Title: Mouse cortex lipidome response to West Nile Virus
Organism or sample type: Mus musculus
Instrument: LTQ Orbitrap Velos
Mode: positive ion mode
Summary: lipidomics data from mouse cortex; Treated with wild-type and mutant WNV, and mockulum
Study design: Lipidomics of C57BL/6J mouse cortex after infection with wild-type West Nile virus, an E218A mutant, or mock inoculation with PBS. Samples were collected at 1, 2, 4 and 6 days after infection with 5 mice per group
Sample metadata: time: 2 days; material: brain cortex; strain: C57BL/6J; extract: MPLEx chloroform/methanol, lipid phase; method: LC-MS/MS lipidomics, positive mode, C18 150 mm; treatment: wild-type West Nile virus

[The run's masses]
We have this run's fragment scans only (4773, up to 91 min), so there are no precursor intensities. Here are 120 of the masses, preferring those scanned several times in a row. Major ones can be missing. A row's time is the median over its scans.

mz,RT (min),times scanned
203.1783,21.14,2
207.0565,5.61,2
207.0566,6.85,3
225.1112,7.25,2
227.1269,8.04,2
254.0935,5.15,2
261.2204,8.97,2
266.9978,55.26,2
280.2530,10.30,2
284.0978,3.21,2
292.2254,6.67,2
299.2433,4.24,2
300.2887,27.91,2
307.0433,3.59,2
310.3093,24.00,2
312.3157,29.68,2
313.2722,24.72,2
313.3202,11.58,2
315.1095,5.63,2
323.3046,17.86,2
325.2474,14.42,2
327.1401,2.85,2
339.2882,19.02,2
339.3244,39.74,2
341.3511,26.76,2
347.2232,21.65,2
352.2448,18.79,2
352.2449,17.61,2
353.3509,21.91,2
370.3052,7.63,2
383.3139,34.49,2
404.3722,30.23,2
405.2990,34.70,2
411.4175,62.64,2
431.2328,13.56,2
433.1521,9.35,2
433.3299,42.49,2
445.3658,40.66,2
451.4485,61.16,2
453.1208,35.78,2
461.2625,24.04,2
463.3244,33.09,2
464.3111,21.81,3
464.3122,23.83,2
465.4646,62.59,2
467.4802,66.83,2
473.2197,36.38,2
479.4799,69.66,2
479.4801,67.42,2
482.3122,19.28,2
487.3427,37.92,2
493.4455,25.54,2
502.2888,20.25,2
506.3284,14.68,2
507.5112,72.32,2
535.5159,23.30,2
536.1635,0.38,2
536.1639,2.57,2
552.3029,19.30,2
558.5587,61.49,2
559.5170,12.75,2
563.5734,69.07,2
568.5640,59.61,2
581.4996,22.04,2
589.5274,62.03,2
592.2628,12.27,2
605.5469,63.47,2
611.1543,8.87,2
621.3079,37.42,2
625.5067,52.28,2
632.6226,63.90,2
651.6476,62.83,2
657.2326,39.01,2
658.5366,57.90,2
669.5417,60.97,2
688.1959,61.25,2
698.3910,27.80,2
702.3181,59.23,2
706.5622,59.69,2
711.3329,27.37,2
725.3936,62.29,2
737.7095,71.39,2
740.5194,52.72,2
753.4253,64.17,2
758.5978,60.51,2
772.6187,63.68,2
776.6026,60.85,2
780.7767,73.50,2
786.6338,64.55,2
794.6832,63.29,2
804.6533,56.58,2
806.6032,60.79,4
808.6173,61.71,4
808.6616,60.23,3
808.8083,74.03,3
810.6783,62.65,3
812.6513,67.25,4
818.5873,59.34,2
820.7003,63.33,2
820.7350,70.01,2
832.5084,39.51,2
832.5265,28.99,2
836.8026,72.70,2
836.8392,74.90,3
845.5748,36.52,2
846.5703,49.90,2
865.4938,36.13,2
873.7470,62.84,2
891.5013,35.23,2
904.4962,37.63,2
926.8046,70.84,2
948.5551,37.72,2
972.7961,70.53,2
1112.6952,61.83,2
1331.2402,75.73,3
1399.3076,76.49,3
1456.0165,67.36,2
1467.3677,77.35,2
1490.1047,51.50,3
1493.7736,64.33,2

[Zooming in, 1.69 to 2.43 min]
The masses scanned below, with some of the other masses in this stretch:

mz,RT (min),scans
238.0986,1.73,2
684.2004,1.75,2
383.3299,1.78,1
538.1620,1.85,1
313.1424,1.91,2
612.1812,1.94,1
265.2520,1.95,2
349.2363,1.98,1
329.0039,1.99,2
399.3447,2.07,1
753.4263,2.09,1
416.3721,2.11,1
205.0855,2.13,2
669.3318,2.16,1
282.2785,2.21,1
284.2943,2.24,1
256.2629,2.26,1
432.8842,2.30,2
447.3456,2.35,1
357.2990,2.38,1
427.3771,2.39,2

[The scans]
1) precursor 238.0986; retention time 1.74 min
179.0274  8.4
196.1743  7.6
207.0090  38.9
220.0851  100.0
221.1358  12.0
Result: The ion is C13H17ClNO+. A better scan would help confirm this.

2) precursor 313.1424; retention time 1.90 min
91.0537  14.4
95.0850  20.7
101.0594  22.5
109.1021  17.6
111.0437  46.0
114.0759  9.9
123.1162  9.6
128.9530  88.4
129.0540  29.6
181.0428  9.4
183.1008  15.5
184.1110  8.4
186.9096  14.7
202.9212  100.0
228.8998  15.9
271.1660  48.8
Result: Tentative composition C19H21O4+. A better scan would help confirm this.

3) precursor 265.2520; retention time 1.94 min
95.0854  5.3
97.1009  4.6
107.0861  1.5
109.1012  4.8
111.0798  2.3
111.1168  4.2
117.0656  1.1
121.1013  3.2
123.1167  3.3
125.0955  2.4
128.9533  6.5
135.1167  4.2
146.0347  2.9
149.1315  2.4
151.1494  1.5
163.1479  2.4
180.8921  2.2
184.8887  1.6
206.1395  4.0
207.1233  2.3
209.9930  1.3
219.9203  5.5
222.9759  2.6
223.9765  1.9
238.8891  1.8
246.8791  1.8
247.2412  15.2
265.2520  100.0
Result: The ion is C18H33O+. Estimated probability 0.99. Class: Fatty Acyls.
Annotated peaks:
  m/z 95.0854 C7H11+
  m/z 97.1009 C7H13+
  m/z 107.0861 C8H11+
  m/z 109.1012 C8H13+
  m/z 111.0798 C7H11O+
  m/z 111.1168 C8H15+
  m/z 121.1013 C9H13+
  m/z 123.1167 C9H15+
  m/z 125.0955 C8H13O+
  m/z 135.1167 C10H15+
  m/z 149.1315 C11H17+
  m/z 163.1479 C12H19+
  m/z 247.2412 C18H31+ (loss of H2O)
  m/z 265.2520 C18H33O+ (precursor)

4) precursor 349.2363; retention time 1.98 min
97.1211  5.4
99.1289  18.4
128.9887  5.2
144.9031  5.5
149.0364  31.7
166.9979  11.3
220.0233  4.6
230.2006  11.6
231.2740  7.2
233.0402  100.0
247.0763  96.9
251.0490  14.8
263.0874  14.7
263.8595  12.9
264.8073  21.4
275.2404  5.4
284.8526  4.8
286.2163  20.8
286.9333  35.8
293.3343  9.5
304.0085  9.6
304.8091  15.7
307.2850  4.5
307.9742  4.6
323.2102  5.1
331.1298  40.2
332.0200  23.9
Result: Tentative composition C21H33O4+. A better scan would help confirm this. Some main peaks are unassigned, so the spectrum may be mixed.

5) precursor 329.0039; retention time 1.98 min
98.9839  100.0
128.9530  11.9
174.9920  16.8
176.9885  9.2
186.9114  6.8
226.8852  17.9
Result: Likely inorganic or metal-containing ion. Estimated probability 0.80.

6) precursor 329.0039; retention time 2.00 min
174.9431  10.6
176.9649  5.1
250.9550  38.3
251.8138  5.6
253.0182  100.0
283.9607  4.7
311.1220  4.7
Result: Likely inorganic or metal-containing ion. A better scan would help confirm this. Estimated probability 0.78.

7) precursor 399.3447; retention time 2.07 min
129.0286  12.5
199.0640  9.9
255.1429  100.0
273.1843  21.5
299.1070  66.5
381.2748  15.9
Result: The ion is C24H47O4+. A better scan would help confirm this. Some main peaks are unassigned, so the spectrum may be mixed.

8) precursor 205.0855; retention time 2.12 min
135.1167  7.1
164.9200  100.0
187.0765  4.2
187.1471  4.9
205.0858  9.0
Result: Likely inorganic or metal-containing ion. A better scan would help confirm this. Estimated probability 0.78.

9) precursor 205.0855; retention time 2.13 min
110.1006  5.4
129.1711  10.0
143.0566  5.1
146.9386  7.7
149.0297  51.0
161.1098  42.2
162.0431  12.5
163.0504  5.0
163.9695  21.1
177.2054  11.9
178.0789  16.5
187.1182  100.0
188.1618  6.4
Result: Tentative composition C12H13O3+. A better scan would help confirm this. Some main peaks are unassigned, so the spectrum may be mixed.

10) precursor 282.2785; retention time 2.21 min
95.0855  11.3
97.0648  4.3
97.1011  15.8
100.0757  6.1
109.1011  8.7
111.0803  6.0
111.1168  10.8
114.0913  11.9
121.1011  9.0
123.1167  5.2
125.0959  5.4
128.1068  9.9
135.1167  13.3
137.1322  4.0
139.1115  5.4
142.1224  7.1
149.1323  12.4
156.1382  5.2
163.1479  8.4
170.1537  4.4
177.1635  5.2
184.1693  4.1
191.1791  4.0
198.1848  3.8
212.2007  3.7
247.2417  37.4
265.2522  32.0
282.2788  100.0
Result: A weak lead: FA 18:1 amide, C18H35NO, [M+H]+. Estimated probability 0.53.
Annotated peaks:
  m/z 95.0855 C7H11+
  m/z 97.0648 C6H9O+
  m/z 97.1011 C7H13+
  m/z 100.0757 C5H10NO+
  m/z 109.1011 C8H13+
  m/z 111.0803 C7H11O+
  m/z 111.1168 C8H15+
  m/z 114.0913 C6H12NO+
  m/z 121.1011 C9H13+
  m/z 123.1167 C9H15+
  m/z 125.0959 C8H13O+
  m/z 128.1068 C7H14NO+
  m/z 135.1167 C10H15+
  m/z 137.1322 C10H17+
  m/z 139.1115 C9H15O+
  m/z 142.1224 C8H16NO+
  m/z 149.1323 C11H17+
  m/z 156.1382 C9H18NO+
  m/z 170.1537 C10H20NO+
  m/z 184.1693 C11H22NO+ (loss of C7H14)
  m/z 198.1848 C12H24NO+ (loss of C6H12)
  m/z 212.2007 C13H26NO+ (loss of C5H10)
  m/z 247.2417 C18H31+ (loss of H2O + NH3)
  m/z 265.2522 C18H33O+ (loss of NH3)
  m/z 282.2788 C18H36NO+ (precursor)

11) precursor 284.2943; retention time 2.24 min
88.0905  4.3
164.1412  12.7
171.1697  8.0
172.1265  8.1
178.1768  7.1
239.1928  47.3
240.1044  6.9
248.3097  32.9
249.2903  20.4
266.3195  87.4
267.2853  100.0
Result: Tentative composition C18H38NO+. Some main peaks are unassigned, so the spectrum may be mixed.

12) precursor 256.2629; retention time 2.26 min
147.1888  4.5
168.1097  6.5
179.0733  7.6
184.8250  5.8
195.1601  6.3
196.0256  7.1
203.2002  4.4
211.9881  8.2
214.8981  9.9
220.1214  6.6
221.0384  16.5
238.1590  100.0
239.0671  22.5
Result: Tentative composition C16H34NO+. A better scan would help confirm this. Some main peaks are unassigned, so the spectrum may be mixed.

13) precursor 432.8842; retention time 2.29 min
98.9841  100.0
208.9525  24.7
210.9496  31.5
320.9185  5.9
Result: Likely inorganic or metal-containing ion. Estimated probability 0.80.

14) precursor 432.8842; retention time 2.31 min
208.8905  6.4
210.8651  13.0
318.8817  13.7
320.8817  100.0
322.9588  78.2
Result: Likely inorganic or metal-containing ion. A better scan would help confirm this. Estimated probability 0.78.

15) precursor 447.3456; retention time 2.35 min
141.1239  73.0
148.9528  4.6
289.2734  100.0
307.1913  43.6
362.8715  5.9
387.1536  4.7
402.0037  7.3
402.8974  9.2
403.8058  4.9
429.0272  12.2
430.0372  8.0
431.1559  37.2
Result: Tentative composition C28H47O4+. Estimated probability 0.80.
Annotated peaks:
  m/z 289.2734 C17H37O3+
  m/z 307.1913 C18H27O4+

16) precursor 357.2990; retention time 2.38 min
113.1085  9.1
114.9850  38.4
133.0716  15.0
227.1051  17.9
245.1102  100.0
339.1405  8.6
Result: The ion is C21H41O4+. A better scan would help confirm this. Some main peaks are unassigned, so the spectrum may be mixed.

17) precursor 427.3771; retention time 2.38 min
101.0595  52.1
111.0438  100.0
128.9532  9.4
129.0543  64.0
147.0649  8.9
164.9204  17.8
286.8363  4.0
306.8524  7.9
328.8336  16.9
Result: Likely formula C26H50O4 ([M+H]+, ion C26H51O4+). Estimated probability 0.97. Class: Fatty Acyls.
Ranked candidates for C26H50O4 [M+H]+:
  bis(8-methylnonyl) hexanedioate, CC(C)CCCCCCCOC(=O)CCCCC(=O)OCCCCCCCC(C)C 0.21
  didecyl hexanedioate, CCCCCCCCCCOC(=O)CCCCC(=O)OCCCCCCCCCC 0.08
  bis(5-methyl-2-propan-2-ylhexyl) hexanedioate, CC(C)CCC(COC(=O)CCCCC(=O)OCC(CCC(C)C)C(C)C)C(C)C 0.03
  something else 0.68
Annotated peaks:
  m/z 101.0595 C5H9O2+
  m/z 111.0438 C6H7O2+
  m/z 129.0543 C6H9O3+
  m/z 147.0649 C6H11O4+

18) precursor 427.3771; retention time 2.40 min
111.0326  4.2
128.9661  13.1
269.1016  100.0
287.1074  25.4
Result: The ion is C26H51O4+. A better scan would help confirm this. Some main peaks are unassigned, so the spectrum may be mixed.

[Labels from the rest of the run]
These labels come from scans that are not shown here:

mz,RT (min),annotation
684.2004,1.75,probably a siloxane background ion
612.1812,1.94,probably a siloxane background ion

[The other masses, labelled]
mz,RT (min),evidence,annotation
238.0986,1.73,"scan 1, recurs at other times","probably C13H17ClNO+ (perhaps background, or a peak's tail)"
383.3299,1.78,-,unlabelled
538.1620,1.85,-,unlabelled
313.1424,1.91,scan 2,tentatively C19H21O4+
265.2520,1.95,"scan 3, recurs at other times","C18H33O+ (perhaps background, or a peak's tail)"
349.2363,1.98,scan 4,tentatively C21H33O4+ (the spectrum may be mixed)
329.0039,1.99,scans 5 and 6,probably an inorganic or metal-containing ion
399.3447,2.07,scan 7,probably C24H47O4+ (the spectrum may be mixed)
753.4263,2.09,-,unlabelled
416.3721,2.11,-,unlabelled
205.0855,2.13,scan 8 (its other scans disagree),probably an inorganic or metal-containing ion
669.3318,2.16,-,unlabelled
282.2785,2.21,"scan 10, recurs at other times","tentatively FA 18:1 amide, C18H35NO [M+H]+, usually a lab contaminant (perhaps background, or a peak's tail)"
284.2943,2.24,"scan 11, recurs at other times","tentatively C18H38NO+ (the spectrum may be mixed) (perhaps background, or a peak's tail)"
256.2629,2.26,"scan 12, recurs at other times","tentatively C16H34NO+ (the spectrum may be mixed) (perhaps background, or a peak's tail)"
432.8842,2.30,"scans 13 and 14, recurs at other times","probably an inorganic or metal-containing ion (perhaps background, or a peak's tail)"
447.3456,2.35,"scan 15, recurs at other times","tentatively C28H47O4+ (perhaps background, or a peak's tail)"
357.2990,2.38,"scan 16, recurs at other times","probably C21H41O4+ (the spectrum may be mixed) (perhaps background, or a peak's tail)"
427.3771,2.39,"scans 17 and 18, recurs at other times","probably C26H50O4 [M+H]+ (perhaps background, or a peak's tail)"